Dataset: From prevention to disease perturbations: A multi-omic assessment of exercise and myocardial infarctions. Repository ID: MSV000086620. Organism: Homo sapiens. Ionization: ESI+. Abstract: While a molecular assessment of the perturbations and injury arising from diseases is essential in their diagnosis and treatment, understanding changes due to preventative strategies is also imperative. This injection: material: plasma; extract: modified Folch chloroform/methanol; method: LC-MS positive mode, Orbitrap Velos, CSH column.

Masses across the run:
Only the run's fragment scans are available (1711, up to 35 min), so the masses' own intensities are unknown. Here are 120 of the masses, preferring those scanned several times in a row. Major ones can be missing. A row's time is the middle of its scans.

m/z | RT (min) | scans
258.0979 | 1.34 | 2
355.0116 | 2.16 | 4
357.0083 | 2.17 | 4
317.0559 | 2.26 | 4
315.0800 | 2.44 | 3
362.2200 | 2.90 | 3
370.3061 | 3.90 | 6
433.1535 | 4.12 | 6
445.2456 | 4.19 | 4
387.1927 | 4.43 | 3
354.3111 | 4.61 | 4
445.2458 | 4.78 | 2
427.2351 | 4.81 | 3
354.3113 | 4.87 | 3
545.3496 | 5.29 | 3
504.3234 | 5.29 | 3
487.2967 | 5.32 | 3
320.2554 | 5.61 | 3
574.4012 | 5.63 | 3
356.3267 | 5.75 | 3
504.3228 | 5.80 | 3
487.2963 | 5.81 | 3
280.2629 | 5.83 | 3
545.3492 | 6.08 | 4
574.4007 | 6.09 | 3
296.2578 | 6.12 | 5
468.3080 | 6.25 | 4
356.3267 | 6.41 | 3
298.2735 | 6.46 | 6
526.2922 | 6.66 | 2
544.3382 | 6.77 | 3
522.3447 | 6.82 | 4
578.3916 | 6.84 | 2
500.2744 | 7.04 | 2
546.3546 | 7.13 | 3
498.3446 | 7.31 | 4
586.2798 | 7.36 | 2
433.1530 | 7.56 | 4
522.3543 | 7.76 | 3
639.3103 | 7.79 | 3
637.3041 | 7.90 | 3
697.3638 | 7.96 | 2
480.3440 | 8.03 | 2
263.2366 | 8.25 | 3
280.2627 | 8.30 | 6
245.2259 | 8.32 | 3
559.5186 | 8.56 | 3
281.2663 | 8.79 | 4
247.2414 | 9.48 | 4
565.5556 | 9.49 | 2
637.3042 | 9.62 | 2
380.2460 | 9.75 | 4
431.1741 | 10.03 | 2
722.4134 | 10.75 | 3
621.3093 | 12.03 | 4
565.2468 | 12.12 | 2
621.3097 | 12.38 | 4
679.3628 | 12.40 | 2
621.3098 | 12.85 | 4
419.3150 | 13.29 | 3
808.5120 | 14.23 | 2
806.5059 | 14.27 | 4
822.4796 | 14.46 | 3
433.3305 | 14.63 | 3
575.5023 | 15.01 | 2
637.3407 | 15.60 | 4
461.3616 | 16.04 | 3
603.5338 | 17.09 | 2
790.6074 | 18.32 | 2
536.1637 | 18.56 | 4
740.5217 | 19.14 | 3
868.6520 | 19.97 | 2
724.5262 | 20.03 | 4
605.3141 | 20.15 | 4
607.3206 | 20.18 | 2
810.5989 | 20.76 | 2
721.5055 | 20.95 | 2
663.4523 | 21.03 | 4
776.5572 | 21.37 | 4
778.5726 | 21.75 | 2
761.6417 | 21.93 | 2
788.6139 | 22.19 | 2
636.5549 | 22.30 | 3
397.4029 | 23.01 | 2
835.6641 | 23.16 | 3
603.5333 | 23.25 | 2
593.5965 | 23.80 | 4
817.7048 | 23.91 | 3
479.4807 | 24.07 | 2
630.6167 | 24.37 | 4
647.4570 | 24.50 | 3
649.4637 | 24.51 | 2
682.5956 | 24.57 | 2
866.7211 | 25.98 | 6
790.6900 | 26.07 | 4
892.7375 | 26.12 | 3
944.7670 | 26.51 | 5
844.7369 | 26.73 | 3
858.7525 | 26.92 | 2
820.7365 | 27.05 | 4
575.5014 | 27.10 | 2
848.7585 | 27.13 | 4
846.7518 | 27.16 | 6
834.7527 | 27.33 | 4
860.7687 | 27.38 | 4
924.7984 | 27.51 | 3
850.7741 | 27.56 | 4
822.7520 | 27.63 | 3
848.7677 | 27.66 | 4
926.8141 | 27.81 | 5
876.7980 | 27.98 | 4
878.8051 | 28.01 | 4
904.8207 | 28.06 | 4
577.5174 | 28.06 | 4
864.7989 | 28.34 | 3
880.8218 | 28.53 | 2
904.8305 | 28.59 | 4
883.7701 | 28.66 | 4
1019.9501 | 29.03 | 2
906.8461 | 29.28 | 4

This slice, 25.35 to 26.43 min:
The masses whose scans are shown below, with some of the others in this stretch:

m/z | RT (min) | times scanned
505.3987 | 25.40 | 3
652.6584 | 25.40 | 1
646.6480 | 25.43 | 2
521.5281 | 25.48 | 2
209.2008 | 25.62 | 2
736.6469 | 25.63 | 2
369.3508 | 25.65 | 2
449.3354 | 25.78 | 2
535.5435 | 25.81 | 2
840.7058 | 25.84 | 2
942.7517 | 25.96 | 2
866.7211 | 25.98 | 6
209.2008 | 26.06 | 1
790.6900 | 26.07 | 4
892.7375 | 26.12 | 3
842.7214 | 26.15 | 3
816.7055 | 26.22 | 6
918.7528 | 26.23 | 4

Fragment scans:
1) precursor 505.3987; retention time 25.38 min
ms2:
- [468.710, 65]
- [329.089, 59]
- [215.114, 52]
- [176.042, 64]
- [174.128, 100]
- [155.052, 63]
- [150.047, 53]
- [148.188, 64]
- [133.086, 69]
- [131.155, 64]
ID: Ion formula probably C30H53N2O4+. This scan alone may not settle the call.

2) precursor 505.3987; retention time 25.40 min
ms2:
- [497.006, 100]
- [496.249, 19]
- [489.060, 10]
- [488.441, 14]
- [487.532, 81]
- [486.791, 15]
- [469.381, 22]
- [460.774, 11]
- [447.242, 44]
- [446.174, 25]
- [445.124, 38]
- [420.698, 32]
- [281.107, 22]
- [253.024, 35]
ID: Ion formula probably C30H53N2O4+. This scan alone may not settle the call.

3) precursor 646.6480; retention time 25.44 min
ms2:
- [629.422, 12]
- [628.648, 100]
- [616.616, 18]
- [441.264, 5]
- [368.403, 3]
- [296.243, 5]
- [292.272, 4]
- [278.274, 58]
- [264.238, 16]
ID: Ion formula probably C43H84NO2+. This scan alone may not settle the call. Much of the strong signal is not assigned to this ion.

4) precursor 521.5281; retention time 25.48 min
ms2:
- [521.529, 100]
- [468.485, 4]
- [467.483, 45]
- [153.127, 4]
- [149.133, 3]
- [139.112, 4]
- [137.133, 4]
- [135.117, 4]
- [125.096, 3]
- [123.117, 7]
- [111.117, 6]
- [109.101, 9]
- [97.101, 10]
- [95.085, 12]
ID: Ranked ion formulas (unconfirmed): C35H69O2+, score 0.89. If C35H69O2+: fragment formulas: 467.483 C31H63O2+, 109.101 C8H13+, 97.101 C7H13+, 95.085 C7H11+. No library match.

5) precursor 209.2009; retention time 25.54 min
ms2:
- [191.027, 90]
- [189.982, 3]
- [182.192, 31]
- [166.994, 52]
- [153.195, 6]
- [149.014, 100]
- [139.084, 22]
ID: Composition C13H25N2+; not identified further. This scan alone may not settle the call. Much of the strong signal is not assigned to this ion.

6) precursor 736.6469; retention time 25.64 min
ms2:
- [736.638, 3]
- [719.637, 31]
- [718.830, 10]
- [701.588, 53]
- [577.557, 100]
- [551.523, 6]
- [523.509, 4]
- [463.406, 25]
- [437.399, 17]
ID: Ion formula probably C45H86NO6+.

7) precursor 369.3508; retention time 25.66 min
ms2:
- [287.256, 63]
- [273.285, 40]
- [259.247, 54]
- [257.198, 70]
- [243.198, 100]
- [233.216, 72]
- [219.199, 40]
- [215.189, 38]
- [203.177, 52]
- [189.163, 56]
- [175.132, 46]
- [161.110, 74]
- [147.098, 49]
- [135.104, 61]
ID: Ion formula probably C27H45+. This scan alone may not settle the call. Much of the strong signal is not assigned to this ion.

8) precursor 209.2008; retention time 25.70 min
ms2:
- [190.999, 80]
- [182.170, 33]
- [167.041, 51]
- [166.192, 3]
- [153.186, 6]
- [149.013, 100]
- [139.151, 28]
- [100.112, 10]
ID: Composition C13H25N2+; not identified further. This scan alone may not settle the call. Much of the strong signal is not assigned to this ion.

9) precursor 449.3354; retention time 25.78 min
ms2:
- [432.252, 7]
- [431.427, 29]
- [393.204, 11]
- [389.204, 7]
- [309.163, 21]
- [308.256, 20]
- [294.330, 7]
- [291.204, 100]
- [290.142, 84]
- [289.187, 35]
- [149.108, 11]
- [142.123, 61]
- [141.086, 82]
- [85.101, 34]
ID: Fragments with one fitting formula: 149.108 C9H13N2+, 142.123 C8H16NO+, 85.101 C6H13+. No formula scored well. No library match.

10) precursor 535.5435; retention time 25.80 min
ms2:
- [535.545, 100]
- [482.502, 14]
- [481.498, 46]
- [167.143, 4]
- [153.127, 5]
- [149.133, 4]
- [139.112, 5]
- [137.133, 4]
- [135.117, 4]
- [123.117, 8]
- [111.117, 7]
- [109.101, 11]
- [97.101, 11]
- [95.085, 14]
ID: Ion formula probably C36H71O2+. This scan alone may not settle the call. (p = 0.82).
Chance of each structure for C36H70O2 [M+H]+: octadecyl octadec-10-enoate, CCCCCCCC=CCCCCCCCCC(=O)OCCCCCCCCCCCCCCCCCC 4% | tetradecyl (Z)-docos-13-enoate, CCCCCCCCC=CCCCCCCCCCCCC(=O)OCCCCCCCCCCCCCC 3% | [(Z)-docos-13-enyl] tetradecanoate, CCCCCCCCC=CCCCCCCCCCCCCOC(=O)CCCCCCCCCCCCC 3% | none of these 90%

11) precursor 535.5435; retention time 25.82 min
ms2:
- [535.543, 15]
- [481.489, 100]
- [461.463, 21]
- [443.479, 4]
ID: Ion formula probably C36H71O2+. This scan alone may not settle the call. Much of the strong signal is not assigned to this ion.

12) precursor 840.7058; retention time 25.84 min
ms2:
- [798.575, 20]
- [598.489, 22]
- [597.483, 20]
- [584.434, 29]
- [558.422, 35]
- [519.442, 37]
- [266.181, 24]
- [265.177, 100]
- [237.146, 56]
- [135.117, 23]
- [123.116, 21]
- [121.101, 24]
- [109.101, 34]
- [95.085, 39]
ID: Assigned product ions: 519.442 C33H59O4+, 95.085 C7H11+. Composition C53H94NO6+; not identified further.

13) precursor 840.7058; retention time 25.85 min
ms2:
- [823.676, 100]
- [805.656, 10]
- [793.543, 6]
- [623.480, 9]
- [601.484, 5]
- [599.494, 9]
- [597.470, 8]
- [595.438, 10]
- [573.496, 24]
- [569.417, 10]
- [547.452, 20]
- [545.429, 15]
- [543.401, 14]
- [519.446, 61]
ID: Ion formula probably C53H94NO6+. This scan alone may not settle the call.

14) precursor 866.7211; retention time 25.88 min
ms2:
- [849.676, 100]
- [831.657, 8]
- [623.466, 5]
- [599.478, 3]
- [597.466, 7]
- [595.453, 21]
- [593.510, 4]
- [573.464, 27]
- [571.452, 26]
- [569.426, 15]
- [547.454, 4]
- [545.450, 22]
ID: Ion formula probably C55H96NO6+.

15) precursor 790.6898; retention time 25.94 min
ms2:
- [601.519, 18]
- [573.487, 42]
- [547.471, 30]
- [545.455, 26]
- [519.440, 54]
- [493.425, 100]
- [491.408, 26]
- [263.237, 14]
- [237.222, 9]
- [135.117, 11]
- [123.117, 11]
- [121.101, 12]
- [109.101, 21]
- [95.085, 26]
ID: Assigned ions: 573.487 C37H65O4+, 519.440 C33H59O4+, 493.425 C31H57O4+. triacylglycerol; TG 46:3; C49H88O6; [M+NH4]+.

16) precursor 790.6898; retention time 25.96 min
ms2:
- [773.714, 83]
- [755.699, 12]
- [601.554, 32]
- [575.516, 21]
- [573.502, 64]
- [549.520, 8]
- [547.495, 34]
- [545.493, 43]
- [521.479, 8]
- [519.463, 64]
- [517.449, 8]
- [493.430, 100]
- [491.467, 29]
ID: Peaks explained: 601.554 C40H73O3+, 547.495 C32H67O6+, 545.493 C36H65O3+, 519.463 C30H63O6+. Ion formula probably C49H92NO6+.

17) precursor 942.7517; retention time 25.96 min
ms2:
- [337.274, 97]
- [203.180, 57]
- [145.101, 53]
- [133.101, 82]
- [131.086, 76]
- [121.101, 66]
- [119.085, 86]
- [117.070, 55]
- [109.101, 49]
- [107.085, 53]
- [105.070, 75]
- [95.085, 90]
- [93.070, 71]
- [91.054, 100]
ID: Peaks explained: 337.274 C21H37O3+, 95.085 C7H11+, 91.054 C7H7+. Likely formula C61H96O6 ([M+NH4]+, ion C61H100NO6+). (p = 0.99) Likely class: Glycerolipids.

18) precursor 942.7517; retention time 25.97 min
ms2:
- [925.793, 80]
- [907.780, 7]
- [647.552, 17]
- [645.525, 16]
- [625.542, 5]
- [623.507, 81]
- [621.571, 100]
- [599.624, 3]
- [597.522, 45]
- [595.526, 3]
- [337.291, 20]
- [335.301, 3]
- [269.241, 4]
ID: Assigned ions: 645.525 C44H69O3+, 597.522 C40H69O3+. Composition C61H100NO6+; not identified further. (p = 0.92)

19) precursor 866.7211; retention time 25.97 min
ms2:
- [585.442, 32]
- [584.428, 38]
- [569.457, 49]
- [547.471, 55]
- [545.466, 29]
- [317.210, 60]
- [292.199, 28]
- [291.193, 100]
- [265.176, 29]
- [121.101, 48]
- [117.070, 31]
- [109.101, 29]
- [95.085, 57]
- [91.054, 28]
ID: Fragment formulas: 584.428 C36H58NO5+, 569.457 C37H61O4+, 547.471 C35H63O4+, 317.210 C20H29O3+, 121.101 C9H13+, 95.085 C7H11+. Composition C55H96NO6+; not identified further. (p = 0.96) Likely class: Glycerolipids.

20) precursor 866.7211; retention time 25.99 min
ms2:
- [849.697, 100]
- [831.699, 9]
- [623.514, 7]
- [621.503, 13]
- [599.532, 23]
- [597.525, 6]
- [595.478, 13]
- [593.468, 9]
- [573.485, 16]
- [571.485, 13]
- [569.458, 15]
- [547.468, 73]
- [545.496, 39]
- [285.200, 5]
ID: Neutral losses: NH3 to 849.697. Composition C55H96NO6+; not identified further. (p = 0.90) Likely class: Glycerolipids. This scan alone may not settle the call.

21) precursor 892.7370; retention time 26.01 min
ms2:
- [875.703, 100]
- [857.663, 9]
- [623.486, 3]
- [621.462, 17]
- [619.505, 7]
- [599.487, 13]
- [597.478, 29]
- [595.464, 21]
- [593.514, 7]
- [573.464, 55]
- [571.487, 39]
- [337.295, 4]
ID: Assigned product ions: 593.514 C37H69O5+, 571.487 C41H63O+. Ion formula probably C57H98NO6+.

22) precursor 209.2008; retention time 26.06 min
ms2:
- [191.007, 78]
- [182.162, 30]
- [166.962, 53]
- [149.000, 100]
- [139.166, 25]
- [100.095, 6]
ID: Composition C13H25N2+; not identified further. This scan alone may not settle the call. Much of the strong signal is not assigned to this ion.

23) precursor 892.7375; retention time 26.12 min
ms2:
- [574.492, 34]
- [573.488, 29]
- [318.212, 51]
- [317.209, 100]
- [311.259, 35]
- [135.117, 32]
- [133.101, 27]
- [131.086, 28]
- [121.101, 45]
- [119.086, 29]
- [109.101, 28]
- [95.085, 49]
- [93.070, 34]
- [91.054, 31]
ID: [M+NH4]+ of TG 54:8, C57H94O6 (rule-based lipid annotation). Only the total of carbons and double bonds is known.

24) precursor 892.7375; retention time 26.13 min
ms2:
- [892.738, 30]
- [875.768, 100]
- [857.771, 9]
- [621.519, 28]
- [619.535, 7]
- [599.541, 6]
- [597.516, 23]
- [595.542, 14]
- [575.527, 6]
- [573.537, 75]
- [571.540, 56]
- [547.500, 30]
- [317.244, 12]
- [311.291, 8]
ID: Ion formula probably C57H98NO6+. This scan alone may not settle the call.

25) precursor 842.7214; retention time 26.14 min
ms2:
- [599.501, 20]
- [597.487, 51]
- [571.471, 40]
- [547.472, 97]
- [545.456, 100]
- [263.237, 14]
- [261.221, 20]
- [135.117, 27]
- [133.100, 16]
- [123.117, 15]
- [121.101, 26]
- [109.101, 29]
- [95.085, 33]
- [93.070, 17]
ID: Assigned product ions: 597.487 C39H65O4+, 571.471 C37H63O4+, 547.472 C35H63O4+, 545.456 C35H61O4+. triacylglycerol; TG 50:5; C53H92O6; [M+NH4]+. Only the total of carbons and double bonds is known.

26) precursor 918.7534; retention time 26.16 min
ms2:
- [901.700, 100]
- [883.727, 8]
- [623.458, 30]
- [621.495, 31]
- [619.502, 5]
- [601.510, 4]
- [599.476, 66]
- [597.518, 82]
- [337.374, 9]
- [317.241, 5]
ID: Ion formula probably C59H100NO6+. Much of the strong signal is not assigned to this ion.

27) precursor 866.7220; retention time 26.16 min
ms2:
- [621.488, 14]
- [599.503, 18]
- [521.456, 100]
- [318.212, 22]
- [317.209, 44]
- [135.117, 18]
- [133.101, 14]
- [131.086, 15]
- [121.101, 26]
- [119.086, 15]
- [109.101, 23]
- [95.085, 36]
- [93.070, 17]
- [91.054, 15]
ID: Assigned ions: 521.456 C33H61O4+, 121.101 C9H13+, 95.085 C7H11+. Ion formula probably C55H96NO6+.

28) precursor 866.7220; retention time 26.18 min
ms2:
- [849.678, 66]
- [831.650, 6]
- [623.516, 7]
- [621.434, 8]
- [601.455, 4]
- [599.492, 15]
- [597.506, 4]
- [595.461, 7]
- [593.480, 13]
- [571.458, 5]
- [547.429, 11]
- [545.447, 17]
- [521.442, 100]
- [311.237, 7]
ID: Ion formula probably C55H96NO6+. (p = 0.90) Likely class: Glycerolipids.

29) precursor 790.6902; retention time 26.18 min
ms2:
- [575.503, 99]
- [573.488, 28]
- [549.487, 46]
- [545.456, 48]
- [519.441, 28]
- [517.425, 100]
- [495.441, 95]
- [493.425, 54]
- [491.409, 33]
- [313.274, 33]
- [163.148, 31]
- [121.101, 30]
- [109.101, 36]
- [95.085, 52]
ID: Fragments: 575.503 C37H67O4+, 545.456 C35H61O4+, 517.425 C33H57O4+, 495.441 C31H59O4+, 493.425 C31H57O4+, 95.085 C7H11+. triacylglycerol; TG 46:3; C49H88O6; [M+NH4]+. Sum composition; the individual chains are not resolved.

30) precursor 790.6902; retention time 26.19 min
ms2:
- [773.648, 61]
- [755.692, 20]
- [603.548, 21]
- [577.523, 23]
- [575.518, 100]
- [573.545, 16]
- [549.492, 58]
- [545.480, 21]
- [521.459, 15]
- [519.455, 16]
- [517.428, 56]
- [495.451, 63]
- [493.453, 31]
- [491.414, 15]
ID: Ion formula probably C49H92NO6+.

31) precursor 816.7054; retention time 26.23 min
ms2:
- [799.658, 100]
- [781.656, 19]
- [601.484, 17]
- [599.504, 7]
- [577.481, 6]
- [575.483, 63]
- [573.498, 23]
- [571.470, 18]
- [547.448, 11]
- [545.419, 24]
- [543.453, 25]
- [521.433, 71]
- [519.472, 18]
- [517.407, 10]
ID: Assigned product ions: 601.484 C38H65O5+, 599.504 C39H67O4+, 571.470 C37H63O4+, 545.419 C34H57O5+. Ion formula probably C51H94NO6+. Much of the strong signal is not assigned to this ion.

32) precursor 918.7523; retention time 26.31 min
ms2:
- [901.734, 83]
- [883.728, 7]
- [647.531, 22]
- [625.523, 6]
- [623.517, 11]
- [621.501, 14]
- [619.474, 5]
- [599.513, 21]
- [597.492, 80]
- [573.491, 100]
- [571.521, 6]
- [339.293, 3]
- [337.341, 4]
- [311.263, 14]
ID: Composition C59H100NO6+; not identified further. (p = 0.96) Likely class: Glycerolipids. This scan alone may not settle the call.

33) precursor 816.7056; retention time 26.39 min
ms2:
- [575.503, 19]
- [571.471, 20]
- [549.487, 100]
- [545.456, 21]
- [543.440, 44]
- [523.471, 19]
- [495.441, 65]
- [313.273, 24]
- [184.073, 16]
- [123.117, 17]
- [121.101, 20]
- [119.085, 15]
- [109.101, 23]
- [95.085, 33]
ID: Assigned product ions: 549.487 C35H65O4+, 543.440 C35H59O4+, 495.441 C31H59O4+. triacylglycerol; TG 48:4; C51H90O6; [M+NH4]+.

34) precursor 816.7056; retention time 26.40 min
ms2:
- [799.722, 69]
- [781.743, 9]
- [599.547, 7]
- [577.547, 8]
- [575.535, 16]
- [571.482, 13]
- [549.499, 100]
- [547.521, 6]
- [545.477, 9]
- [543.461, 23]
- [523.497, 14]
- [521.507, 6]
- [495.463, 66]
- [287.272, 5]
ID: Assigned product ions: 545.477 C32H65O6+, 543.461 C32H63O6+, 521.507 C38H65+. Ion formula probably C51H94NO6+.

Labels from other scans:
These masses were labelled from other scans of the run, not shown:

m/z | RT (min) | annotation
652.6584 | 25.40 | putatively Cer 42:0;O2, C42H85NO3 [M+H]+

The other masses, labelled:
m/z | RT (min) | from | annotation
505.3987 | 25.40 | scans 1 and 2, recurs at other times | tentatively C30H53N2O4+ (perhaps background, or a peak's tail)
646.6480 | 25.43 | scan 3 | tentatively C43H84NO2+ (the spectrum may be mixed)
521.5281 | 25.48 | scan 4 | unknown
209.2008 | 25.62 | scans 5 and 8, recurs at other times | probably C13H25N2+ (the spectrum may be mixed) (perhaps background, or a peak's tail)
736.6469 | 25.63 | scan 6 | tentatively C45H86NO6+
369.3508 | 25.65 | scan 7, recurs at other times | tentatively C27H45+ (the spectrum may be mixed) (perhaps background, or a peak's tail)
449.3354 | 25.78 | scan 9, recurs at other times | unknown (perhaps background, or a peak's tail)
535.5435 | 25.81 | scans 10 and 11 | tentatively C36H71O2+
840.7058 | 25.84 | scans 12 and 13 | probably C53H94NO6+
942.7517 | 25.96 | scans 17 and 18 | probably C61H96O6 [M+NH4]+
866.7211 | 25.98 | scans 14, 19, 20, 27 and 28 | tentatively C55H96NO6+
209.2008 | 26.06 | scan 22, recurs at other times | probably C13H25N2+ (the spectrum may be mixed) (perhaps background, or a peak's tail)
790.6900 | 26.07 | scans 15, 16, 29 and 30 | TG 46:3, C49H88O6 [M+NH4]+
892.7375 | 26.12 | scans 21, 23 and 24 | TG 54:8, C57H94O6 [M+NH4]+
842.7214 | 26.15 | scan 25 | TG 50:5, C53H92O6 [M+NH4]+
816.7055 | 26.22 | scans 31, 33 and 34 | TG 48:4, C51H90O6 [M+NH4]+
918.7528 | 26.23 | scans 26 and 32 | tentatively C59H100NO6+ (the spectrum may be mixed)